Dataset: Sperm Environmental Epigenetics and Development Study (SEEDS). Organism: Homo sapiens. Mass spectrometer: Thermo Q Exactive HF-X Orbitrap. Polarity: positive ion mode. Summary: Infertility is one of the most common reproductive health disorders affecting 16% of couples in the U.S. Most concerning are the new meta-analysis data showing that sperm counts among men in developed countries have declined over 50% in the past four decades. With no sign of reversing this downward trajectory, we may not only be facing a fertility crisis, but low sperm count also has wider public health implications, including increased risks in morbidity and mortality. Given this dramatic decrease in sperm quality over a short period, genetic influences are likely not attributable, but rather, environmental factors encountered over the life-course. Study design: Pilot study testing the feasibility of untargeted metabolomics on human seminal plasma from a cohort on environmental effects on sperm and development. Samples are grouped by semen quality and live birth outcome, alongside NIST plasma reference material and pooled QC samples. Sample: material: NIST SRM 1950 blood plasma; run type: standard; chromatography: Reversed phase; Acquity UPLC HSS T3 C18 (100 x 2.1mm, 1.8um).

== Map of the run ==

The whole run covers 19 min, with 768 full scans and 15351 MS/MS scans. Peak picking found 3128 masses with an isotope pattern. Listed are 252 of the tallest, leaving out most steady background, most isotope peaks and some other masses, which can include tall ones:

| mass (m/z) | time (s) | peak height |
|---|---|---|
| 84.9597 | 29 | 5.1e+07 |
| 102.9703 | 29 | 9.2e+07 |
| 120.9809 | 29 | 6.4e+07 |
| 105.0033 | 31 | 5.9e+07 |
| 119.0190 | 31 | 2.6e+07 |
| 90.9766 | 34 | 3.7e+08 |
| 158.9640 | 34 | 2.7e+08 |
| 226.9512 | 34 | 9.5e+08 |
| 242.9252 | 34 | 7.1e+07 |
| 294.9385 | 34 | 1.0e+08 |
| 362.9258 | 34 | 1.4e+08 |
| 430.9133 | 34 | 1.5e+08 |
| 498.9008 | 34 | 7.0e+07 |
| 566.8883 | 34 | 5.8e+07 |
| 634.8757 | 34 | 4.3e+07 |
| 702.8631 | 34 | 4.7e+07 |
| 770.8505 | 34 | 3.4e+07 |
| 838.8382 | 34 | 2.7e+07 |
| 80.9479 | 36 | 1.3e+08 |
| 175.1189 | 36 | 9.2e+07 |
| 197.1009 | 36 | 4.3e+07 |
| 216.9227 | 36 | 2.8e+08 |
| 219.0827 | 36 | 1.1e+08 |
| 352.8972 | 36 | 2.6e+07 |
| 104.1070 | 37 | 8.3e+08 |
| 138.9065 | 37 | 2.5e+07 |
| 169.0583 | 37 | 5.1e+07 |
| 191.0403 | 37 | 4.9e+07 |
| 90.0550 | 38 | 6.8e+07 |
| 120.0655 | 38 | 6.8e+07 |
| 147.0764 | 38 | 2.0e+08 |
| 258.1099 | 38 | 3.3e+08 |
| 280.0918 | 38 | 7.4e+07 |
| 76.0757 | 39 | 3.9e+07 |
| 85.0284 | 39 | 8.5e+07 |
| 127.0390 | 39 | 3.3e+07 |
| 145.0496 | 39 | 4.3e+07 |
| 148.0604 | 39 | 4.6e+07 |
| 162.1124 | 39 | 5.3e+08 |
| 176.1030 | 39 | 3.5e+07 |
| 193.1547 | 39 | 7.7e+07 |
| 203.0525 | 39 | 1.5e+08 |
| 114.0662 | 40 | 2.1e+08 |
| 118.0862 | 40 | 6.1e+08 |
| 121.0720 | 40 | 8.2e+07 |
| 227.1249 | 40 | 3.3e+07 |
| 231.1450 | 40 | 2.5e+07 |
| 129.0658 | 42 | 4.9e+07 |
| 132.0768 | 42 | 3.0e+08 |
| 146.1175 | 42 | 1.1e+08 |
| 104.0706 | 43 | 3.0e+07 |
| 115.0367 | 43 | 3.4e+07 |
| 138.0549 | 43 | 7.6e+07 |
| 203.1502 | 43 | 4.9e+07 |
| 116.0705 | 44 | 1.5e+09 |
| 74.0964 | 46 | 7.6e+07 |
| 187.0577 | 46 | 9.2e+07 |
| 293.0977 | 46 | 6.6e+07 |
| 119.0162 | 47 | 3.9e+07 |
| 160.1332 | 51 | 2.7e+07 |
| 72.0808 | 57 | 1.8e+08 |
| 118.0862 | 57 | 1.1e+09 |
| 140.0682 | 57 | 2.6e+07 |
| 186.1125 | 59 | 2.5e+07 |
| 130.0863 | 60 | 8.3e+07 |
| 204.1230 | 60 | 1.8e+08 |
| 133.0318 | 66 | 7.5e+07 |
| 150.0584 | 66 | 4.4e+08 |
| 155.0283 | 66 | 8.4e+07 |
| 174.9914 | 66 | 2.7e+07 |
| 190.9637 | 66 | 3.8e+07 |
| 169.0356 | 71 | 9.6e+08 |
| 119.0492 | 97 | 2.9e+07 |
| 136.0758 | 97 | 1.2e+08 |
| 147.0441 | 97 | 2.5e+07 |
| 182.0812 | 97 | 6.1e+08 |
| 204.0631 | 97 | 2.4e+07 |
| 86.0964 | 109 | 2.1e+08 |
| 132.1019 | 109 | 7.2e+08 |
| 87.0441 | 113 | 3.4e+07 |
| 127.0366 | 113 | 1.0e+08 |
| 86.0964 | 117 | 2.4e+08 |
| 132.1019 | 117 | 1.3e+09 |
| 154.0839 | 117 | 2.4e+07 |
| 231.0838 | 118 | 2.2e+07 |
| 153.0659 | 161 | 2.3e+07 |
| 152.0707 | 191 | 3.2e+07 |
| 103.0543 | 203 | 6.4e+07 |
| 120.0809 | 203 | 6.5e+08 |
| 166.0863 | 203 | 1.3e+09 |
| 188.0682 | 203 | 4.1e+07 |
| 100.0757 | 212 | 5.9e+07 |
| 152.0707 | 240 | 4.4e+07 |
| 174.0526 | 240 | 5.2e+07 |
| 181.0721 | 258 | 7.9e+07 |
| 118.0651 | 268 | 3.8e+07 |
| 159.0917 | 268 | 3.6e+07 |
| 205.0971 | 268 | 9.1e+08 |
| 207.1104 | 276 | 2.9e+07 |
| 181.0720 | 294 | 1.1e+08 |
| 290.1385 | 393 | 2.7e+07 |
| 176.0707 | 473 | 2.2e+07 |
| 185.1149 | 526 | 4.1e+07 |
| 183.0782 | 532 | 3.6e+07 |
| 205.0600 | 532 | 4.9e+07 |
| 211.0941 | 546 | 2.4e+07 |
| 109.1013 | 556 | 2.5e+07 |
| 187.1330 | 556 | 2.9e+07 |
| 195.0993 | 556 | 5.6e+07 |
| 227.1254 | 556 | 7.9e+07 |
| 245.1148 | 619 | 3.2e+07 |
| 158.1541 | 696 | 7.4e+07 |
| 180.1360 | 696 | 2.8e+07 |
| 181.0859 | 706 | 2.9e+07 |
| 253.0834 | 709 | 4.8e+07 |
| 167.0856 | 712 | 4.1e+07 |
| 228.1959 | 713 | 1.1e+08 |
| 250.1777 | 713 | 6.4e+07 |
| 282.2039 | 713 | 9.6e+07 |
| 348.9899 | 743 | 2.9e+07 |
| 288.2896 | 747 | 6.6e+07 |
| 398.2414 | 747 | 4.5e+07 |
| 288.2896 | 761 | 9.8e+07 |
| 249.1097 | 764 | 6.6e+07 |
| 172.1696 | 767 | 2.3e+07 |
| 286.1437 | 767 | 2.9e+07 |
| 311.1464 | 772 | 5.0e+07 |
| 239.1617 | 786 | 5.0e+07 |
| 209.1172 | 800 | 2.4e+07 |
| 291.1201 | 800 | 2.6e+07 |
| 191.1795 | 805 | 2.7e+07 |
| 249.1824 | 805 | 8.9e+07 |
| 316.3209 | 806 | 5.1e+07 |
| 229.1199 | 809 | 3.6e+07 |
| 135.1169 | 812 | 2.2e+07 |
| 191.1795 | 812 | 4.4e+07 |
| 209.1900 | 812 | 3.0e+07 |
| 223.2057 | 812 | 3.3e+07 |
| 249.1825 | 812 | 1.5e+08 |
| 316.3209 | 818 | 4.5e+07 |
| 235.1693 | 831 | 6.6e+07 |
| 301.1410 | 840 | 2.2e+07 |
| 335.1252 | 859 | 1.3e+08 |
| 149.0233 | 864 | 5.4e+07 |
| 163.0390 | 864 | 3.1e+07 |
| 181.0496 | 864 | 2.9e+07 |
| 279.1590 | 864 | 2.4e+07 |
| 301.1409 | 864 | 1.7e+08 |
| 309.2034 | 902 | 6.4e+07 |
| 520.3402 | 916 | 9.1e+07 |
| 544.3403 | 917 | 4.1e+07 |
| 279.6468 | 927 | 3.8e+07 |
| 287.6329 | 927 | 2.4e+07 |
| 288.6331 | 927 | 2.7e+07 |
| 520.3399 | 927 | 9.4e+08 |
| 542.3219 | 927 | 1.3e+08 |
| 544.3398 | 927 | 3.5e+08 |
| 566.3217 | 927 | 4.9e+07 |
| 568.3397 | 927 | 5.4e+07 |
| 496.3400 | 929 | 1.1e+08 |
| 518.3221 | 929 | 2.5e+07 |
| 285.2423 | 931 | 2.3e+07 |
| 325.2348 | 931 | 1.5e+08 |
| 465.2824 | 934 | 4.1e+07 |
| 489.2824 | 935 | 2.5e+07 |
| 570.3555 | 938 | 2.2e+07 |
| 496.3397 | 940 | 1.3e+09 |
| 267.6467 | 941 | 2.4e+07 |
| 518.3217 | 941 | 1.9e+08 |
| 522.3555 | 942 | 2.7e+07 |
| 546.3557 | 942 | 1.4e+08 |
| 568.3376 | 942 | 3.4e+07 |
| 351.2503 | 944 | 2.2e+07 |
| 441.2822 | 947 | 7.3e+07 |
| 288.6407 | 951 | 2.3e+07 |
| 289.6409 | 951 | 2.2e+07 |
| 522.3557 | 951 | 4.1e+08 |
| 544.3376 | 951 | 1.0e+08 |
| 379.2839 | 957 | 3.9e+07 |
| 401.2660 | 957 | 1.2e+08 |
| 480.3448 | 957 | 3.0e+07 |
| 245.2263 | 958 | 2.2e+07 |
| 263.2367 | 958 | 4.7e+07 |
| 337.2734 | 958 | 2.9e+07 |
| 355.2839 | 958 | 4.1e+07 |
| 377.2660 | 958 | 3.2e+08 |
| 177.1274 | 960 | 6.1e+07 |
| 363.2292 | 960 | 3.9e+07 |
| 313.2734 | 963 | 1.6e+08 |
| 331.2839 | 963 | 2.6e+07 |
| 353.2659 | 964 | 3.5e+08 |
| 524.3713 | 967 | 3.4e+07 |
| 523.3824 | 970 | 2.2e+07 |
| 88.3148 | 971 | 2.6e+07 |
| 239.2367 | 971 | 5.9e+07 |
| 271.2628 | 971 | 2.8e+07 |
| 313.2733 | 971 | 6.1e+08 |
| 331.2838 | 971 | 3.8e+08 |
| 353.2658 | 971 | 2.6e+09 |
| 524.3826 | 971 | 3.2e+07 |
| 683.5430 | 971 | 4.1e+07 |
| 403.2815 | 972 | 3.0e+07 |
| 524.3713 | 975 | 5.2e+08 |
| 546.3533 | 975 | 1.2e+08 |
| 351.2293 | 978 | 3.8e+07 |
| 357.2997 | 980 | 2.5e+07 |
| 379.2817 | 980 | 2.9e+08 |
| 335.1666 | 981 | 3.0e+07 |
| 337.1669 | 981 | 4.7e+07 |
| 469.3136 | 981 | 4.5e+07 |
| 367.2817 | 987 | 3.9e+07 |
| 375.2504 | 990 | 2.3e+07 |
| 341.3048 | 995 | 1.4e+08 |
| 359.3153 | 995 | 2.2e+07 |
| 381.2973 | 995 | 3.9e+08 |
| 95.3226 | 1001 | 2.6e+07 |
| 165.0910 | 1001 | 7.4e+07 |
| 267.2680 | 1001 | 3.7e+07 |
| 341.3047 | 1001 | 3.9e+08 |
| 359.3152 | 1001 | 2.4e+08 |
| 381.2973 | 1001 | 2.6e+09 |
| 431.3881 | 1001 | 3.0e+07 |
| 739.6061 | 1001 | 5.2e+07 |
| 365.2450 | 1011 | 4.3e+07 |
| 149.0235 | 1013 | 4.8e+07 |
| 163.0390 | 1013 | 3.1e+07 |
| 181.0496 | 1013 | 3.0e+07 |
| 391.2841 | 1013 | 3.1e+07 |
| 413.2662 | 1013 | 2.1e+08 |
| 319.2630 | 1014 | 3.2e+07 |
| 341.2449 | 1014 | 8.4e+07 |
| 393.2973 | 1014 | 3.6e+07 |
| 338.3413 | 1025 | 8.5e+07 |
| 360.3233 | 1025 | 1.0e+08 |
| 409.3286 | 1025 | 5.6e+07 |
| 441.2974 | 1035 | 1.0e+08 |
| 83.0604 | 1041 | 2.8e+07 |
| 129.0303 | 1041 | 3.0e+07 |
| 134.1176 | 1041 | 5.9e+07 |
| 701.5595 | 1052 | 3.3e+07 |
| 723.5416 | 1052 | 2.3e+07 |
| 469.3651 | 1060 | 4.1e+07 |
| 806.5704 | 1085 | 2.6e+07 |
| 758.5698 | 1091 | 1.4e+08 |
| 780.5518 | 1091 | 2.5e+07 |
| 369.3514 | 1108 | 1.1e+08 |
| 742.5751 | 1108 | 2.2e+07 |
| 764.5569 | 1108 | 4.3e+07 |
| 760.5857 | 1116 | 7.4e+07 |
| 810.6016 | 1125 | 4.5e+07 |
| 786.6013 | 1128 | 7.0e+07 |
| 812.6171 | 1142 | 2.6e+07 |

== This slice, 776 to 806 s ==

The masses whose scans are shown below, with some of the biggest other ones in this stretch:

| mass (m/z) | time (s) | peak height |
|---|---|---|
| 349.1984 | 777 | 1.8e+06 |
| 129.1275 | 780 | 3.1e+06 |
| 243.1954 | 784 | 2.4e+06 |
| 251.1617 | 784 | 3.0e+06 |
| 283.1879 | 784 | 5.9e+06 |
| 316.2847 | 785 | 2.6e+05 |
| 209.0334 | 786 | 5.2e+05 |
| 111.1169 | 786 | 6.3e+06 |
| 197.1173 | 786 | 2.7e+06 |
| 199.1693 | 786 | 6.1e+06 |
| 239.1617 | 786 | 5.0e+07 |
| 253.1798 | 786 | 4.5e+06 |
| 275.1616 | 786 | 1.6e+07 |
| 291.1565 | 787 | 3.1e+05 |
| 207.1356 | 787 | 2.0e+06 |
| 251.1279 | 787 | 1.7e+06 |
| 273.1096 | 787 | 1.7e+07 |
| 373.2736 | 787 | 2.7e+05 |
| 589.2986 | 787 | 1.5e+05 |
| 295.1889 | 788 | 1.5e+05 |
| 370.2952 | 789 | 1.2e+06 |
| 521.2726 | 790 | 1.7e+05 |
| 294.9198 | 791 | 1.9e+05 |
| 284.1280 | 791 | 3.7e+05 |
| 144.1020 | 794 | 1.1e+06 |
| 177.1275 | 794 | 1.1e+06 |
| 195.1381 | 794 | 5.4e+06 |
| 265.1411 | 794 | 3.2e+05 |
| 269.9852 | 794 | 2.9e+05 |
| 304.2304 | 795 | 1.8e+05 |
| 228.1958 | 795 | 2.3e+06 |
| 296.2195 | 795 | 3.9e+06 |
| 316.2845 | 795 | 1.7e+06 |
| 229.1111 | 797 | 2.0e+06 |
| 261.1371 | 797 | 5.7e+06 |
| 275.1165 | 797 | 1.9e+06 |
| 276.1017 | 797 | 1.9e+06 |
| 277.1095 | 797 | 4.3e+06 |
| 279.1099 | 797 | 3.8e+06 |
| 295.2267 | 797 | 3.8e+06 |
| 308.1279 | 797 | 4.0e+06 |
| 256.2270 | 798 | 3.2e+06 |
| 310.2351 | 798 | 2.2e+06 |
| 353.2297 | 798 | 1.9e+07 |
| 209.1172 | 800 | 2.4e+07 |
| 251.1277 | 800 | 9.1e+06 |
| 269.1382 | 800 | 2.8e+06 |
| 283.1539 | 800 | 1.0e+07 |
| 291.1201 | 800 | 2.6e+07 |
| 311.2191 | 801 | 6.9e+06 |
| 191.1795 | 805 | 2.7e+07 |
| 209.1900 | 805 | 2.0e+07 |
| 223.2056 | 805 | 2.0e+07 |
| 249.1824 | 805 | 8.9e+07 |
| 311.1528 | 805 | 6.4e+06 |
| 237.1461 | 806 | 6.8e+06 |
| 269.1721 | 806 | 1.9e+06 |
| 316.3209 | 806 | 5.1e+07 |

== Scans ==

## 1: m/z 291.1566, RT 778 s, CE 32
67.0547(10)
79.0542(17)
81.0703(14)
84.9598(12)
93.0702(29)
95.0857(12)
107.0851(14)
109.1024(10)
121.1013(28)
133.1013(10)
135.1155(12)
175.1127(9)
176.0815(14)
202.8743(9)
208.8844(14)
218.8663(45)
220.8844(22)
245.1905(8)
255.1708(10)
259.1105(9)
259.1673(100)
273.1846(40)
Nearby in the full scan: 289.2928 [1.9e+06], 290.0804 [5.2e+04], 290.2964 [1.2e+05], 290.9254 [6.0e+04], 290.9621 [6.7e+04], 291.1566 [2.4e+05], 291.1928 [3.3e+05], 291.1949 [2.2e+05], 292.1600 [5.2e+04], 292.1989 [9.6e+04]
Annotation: Likely inorganic or metal-containing ion. This scan alone may not settle the call. The spectrum may be mixed.

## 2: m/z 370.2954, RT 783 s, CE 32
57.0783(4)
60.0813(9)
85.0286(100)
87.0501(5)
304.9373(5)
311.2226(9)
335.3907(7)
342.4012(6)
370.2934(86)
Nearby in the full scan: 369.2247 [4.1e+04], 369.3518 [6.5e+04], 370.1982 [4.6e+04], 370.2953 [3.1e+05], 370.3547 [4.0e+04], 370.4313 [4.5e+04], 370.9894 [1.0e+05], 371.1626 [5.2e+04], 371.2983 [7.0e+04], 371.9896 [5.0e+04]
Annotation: Fragments are those of a acylcarnitine. Mass fits CAR 14:1, C21H39NO4, as [M+H]+.
Peak assignments: 370.2934 precursor | 311.2226 C18H31O4+ (C3H9N lost) | 85.0286 C4H5O2+ | 60.0813 C3H10N+

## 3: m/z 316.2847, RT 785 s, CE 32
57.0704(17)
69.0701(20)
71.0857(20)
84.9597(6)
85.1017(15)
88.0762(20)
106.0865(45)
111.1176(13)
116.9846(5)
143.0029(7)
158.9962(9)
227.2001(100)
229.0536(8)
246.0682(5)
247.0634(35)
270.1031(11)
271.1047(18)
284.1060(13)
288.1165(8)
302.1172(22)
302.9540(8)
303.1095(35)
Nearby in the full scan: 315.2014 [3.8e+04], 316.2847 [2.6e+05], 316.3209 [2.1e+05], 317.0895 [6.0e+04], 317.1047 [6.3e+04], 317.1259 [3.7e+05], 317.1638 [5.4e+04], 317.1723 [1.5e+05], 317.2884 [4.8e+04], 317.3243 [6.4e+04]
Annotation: Ion formula C18H38NO3+; adduct and structure open. Likely class: Fatty Acyls.
Peak assignments: 227.2001 C14H27O2+ (C4H11NO lost) | 111.1176 C8H15+ | 106.0865 C4H12NO2+ | 88.0762 C4H10NO+ | 85.1017 C6H13+ | 71.0857 C5H11+ | 69.0701 C5H9+ | 57.0704 C4H9+

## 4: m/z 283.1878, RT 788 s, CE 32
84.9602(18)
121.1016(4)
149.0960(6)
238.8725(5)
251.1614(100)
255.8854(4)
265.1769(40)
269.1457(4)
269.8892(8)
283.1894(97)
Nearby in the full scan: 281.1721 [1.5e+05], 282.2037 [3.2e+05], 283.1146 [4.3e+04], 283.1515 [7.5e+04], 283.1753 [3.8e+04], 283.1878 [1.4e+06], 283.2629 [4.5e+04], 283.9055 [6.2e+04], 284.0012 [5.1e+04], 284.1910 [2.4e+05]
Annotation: Ion C14H28NaO4+, likely [M+Na]+ of C14H28O4; structure open.
Peak assignments: 283.1894 precursor | 265.1769 C14H26NaO3+ (H2O lost) | 251.1614 C13H24NaO3+ (CH4O lost) | 149.0960 C10H13O+ | 121.1016 C9H13+

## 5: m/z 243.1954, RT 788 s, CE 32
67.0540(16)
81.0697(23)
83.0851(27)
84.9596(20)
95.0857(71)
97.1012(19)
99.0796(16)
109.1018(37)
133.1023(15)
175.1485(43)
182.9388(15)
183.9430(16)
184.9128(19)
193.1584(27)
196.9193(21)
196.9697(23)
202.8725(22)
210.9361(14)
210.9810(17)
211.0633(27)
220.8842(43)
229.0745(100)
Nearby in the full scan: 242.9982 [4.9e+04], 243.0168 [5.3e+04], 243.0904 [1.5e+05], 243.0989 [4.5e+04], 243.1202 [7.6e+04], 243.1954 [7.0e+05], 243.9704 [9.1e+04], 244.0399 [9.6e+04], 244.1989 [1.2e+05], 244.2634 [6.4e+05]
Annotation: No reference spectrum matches. No confident formula. Low-mass fragments fit 97.1012 C7H13+, 95.0857 C7H11+, 83.0851 C6H11+, 81.0697 C6H9+, 67.0540 C5H7+.

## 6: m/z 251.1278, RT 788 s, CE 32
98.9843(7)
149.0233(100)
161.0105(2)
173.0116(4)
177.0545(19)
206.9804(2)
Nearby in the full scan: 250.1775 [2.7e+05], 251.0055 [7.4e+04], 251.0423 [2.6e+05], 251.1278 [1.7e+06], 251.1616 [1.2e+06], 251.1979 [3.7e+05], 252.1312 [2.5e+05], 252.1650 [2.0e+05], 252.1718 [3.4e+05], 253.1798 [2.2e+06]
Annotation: Ion C14H19O4+, likely [M+H]+ of C14H18O4; structure open. Likely class: Benzene and substituted derivatives. The spectrum may be mixed.
Structure candidates for C14H18O4 [M+H]+, most likely first: 0.07 2-O-butyl 1-O-ethyl benzene-1,2-dicarboxylate, CCCCOC(=O)c1ccccc1C(=O)OCC | 0.04 1-O-ethyl 2-O-(2-methylpropyl) benzene-1,2-dicarboxylate, CCOC(=O)c1ccccc1C(=O)OCC(C)C | 0.89 something else
Peak assignments: 177.0545 C10H9O3+ (C4H10O lost) | 149.0233 C8H5O3+ (C6H14O lost)

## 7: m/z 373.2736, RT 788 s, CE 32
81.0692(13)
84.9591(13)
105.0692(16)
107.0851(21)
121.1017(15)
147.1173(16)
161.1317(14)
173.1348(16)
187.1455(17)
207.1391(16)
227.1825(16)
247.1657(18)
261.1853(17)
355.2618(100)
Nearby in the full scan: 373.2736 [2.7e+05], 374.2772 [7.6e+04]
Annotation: Ion formula C24H37O3+; adduct and structure open.

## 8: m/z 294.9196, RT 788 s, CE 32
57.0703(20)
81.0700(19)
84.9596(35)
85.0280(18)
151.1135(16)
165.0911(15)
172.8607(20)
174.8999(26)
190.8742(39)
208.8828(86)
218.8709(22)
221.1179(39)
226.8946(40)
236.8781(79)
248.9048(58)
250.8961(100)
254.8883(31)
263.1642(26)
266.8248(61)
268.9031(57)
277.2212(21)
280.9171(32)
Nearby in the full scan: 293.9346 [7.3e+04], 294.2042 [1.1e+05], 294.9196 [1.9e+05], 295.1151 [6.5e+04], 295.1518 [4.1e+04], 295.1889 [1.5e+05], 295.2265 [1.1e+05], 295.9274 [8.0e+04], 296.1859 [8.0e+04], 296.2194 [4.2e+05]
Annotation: Likely inorganic or metal-containing ion. The spectrum may be mixed.

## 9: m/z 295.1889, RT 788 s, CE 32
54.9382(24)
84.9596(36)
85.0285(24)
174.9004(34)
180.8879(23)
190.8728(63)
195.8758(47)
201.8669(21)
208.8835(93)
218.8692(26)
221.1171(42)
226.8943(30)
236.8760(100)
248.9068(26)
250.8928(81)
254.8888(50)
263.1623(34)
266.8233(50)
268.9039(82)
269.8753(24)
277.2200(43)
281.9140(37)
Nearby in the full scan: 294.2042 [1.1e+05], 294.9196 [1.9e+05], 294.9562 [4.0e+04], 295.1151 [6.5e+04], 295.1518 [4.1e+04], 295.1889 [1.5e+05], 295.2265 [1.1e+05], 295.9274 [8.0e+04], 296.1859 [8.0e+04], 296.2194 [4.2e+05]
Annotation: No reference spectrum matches. No confident formula. Mass differences fit CH4O to 263.1623. Low-mass fragments fit 85.0285 C4H5O2+. The spectrum may be mixed.

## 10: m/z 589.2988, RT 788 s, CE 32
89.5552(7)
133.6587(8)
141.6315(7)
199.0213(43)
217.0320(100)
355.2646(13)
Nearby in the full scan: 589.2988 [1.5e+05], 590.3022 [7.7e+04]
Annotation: Ion C30H46NaO10+, likely [M+Na]+ of C30H46O10; structure open. Likely class: Steroids and steroid derivatives.
Peak assignments: 217.0320 C6H10NaO7+ | 199.0213 C6H8NaO6+

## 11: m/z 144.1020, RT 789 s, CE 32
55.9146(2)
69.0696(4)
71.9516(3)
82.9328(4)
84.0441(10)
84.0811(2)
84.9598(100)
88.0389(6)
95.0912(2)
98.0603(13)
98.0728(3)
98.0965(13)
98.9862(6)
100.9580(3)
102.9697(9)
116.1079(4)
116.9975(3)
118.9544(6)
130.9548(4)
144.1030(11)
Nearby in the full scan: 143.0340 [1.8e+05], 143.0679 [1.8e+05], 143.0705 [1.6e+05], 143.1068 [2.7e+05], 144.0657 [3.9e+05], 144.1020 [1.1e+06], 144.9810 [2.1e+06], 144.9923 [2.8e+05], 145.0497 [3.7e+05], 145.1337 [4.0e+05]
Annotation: Ion formula C7H14NO2+; adduct and structure open. Some main peaks are unassigned, so the spectrum may be mixed.

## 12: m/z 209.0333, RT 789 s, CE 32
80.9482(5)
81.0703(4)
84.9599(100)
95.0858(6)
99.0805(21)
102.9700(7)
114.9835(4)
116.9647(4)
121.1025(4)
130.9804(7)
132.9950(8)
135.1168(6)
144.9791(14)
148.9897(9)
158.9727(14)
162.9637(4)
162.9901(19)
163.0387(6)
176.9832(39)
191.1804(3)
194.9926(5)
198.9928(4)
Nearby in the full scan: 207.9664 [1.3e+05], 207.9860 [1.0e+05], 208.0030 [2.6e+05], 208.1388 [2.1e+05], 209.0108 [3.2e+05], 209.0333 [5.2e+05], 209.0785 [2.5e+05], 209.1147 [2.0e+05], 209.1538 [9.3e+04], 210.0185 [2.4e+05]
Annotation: Likely inorganic or metal-containing ion. The spectrum may be mixed.

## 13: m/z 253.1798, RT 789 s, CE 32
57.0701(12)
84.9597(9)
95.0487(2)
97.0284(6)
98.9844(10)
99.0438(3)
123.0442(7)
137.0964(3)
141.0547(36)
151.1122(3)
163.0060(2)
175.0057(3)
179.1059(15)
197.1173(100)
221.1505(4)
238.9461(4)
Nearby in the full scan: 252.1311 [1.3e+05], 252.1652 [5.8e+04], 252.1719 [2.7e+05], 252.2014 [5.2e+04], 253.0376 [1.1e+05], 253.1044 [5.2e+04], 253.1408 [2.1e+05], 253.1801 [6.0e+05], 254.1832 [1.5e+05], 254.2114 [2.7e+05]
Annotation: Ion C15H25O3+, likely [M+H]+ of C15H24O3; structure open.
Structure candidates for C15H24O3 [M+H]+, most likely first: 0.09 5,7-ditert-butyl-8-oxabicyclo[3.2.1]octane-3,6-dione, CC(C)(C)C1C(=O)C2(C(C)(C)C)CC(=O)CC1O2 | 0.04 CC(C)(C)CC(=O)C=CC=CC(=O)OC(C)(C)C (in silico) | 0.87 something else
Peak assignments: 197.1173 C11H17O3+ (C4H8 lost) | 179.1059 C11H15O2+ (C4H10O lost) | 141.0547 C7H9O3+ (C8H16 lost) | 123.0442 C7H7O2+ (C8H18O lost) | 97.0284 C5H5O2+ (C10H20O lost) | 57.0701 C4H9+ (C11H16O3 lost)

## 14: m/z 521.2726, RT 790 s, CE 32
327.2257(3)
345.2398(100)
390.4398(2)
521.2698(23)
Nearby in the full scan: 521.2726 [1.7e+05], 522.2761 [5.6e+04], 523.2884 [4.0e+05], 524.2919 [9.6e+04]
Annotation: Best ion formula, uncertain: C26H42NaO9+.
Peak assignments: 521.2698 precursor | 345.2398 C20H34NaO3+ (C6H8O6 lost)

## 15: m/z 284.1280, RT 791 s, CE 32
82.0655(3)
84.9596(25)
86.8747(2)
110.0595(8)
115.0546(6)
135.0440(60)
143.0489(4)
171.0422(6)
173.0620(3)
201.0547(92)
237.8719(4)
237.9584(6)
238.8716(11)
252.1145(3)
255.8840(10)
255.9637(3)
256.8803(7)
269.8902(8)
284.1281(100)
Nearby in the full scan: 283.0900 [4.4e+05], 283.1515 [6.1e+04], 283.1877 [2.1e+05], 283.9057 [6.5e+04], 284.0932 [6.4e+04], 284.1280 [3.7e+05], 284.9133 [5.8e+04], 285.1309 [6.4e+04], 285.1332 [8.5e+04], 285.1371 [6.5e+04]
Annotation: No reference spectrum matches. Tentative formulas, best first: C17H18NO3+ 0.93. If right, neutral C17H17NO3, [M+H]+. Under C17H18NO3+: fragments: 201.0547 C12H9O3+, 143.0489 C10H7O+, 135.0440 C8H7O2+, 115.0546 C9H7+, 110.0595 C6H8NO+.

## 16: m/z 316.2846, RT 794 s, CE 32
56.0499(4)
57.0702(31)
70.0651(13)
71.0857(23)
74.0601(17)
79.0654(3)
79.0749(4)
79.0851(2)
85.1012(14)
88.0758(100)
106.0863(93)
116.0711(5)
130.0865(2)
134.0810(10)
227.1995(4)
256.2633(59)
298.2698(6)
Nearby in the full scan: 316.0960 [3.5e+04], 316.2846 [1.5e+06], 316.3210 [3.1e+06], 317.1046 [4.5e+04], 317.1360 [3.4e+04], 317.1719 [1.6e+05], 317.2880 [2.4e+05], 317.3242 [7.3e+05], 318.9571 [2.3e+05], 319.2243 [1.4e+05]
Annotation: Ion formula C18H38NO3+; adduct and structure open.
Structure candidates for C18H37NO3 [M+H]+, most likely first: 0.25 N,N-bis(2-hydroxyethyl)tetradecanamide, CCCCCCCCCCCCCC(=O)N(CCO)CCO | 0.75 something else
Peak assignments: 256.2633 C16H34NO+ (C2H4O2 lost) | 134.0810 C5H12NO3+ (C13H26 lost) | 116.0711 C5H10NO2+ | 106.0863 C4H12NO2+ | 88.0758 C4H10NO+ | 85.1012 C6H13+ | 74.0601 C3H8NO+ | 71.0857 C5H11+ | 70.0651 C4H8N+ | 57.0702 C4H9+ | 56.0499 C3H6N+

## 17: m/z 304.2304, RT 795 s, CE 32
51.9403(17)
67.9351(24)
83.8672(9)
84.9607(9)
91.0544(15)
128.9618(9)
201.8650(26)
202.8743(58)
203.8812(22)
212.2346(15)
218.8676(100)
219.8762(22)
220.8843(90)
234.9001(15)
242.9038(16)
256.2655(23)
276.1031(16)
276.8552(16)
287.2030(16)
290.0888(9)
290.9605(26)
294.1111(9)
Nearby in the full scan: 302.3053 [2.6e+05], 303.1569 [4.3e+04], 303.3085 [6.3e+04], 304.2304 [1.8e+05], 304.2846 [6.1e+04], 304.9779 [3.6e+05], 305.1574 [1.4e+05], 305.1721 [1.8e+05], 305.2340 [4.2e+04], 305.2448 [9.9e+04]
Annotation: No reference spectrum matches. No confident formula. Low-mass fragments fit 91.0544 C7H7+. The spectrum may be mixed.

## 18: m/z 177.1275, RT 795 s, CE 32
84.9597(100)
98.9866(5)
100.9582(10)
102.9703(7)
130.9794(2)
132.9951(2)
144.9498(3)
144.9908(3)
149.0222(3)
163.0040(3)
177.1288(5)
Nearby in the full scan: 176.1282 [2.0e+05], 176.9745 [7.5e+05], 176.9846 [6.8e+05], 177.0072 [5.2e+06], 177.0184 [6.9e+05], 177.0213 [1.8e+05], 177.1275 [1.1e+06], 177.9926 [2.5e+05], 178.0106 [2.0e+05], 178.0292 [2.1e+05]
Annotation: Ion formula C12H17O+; adduct and structure open. Another ion of the same compound would help confirm this. Some main peaks are unassigned, so the spectrum may be mixed. The spectrum may be mixed.

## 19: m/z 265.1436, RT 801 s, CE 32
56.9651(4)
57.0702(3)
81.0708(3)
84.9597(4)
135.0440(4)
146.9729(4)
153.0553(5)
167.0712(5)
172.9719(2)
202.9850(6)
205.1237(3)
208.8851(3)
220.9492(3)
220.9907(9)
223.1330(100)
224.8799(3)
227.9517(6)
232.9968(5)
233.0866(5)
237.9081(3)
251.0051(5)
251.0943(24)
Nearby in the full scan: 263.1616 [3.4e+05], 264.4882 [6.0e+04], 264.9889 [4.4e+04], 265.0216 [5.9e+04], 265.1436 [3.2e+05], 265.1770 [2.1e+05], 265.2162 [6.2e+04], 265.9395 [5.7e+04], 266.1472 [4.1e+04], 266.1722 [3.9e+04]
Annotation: Best ion formula, uncertain: C15H21O4+. The spectrum may be mixed.
Peak assignments: 223.1330 C13H19O3+ (C2H2O lost) | 167.0712 C9H11O3+ (C6H10O lost) | 153.0553 C8H9O3+ (C7H12O lost) | 135.0440 C8H7O2+ (C7H14O2 lost)

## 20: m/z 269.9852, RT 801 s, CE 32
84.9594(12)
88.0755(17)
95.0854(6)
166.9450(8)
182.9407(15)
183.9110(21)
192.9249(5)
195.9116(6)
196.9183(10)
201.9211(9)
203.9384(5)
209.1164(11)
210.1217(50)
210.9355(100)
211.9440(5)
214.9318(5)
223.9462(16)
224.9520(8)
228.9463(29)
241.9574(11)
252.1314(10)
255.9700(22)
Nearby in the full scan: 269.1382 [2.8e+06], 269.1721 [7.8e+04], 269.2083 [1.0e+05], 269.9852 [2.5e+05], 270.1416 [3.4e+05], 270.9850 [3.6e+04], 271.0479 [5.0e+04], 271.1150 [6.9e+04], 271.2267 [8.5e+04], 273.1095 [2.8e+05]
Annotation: Likely inorganic or metal-containing ion. The spectrum may be mixed.

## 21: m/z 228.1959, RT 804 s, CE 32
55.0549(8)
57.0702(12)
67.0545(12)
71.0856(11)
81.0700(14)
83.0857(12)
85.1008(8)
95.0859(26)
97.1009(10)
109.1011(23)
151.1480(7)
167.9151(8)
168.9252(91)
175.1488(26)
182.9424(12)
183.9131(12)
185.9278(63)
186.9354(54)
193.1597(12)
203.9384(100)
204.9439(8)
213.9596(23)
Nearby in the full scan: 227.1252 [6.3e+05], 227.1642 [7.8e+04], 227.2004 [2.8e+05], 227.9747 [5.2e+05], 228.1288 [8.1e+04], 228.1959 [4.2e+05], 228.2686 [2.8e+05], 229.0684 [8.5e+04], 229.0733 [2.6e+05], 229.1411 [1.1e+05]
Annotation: Best ion formula, uncertain: C13H26NO2+. The spectrum may be mixed.

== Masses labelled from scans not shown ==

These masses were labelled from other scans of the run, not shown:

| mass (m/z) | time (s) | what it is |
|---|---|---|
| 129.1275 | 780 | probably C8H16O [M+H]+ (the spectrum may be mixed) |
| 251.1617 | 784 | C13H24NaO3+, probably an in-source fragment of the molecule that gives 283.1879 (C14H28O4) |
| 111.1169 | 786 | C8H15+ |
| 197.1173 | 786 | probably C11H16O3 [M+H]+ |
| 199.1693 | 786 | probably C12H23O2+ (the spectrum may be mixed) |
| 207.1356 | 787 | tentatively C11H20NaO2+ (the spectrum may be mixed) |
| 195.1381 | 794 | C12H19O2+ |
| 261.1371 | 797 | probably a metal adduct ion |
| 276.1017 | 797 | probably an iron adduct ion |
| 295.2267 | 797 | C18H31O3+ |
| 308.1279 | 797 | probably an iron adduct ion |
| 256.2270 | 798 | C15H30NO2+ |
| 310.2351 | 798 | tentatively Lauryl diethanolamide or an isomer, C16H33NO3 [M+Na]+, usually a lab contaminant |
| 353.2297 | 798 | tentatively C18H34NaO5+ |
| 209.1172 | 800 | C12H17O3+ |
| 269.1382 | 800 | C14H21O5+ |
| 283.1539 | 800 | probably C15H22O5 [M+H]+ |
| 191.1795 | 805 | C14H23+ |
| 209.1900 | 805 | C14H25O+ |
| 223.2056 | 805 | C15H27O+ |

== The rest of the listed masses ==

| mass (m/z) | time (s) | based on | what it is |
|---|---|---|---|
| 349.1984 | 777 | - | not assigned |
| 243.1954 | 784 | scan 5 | not assigned |
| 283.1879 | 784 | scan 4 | probably C14H28O4 [M+Na]+ |
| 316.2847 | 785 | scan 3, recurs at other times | C18H38NO3+ (perhaps background, or a peak's tail) |
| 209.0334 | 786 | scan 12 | probably an inorganic or metal-containing ion |
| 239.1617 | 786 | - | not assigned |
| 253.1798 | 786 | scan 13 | probably C15H24O3 [M+H]+ |
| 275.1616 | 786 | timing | probably [M+Na]+ of the molecule that gives 253.1798 (C15H24O3) |
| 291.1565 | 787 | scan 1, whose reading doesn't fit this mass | not assigned |
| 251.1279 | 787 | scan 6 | probably C14H18O4 [M+H]+ (the spectrum may be mixed) |
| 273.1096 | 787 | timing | probably [M+Na]+ of the molecule that gives 251.1279 (C14H18O4) |
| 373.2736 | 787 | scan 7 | probably C24H37O3+ |
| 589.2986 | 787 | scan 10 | probably C30H46O10 [M+Na]+ |
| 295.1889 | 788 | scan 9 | not assigned |
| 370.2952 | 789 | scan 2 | CAR 14:1, C21H39NO4 [M+H]+ |
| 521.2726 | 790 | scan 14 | tentatively C26H42NaO9+ |
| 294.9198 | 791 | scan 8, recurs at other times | probably an inorganic or metal-containing ion (perhaps background, or a peak's tail) |
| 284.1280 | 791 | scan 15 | not assigned |
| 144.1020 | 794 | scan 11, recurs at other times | probably C7H14NO2+ (the spectrum may be mixed) (perhaps background, or a peak's tail) |
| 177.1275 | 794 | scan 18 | probably C12H17O+ (the spectrum may be mixed) |
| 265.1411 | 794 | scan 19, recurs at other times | tentatively C15H21O4+ (the spectrum may be mixed) (perhaps background, or a peak's tail) |
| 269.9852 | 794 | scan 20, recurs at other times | probably an inorganic or metal-containing ion (perhaps background, or a peak's tail) |
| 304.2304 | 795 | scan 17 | not assigned |
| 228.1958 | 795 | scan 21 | tentatively C13H26NO2+ (the spectrum may be mixed) |
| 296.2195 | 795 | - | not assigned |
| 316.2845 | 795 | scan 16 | C18H38NO3+ |
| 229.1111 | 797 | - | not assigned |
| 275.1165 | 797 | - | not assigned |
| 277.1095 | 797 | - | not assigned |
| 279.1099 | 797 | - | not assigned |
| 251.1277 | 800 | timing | probably [M+H-H2O]+ of the molecule that gives 269.1382 (C14H20O5) |
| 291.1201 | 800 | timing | probably [M+Na]+ of the molecule that gives 269.1382 (C14H20O5) |
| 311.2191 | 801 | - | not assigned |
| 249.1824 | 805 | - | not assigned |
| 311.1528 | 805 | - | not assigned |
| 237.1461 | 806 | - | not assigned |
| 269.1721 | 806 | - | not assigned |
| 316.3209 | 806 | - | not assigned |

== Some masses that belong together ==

- At 784 s, 2 masses probably come from one molecule, C14H28O4: 283.1879 [M+Na]+ and 251.1617 fragment.
- At 786 s, 2 masses probably come from one molecule, C15H24O3: 253.1798 [M+H]+ and 275.1616 [M+Na]+.
- At 787 s, 2 masses probably come from one molecule, C14H18O4: 251.1279 [M+H]+ and 273.1096 [M+Na]+.
- At 800 s, 3 masses probably come from one molecule, C14H20O5: 269.1382 [M+H]+, 291.1201 [M+Na]+ and 251.1277 [M+H-H2O]+.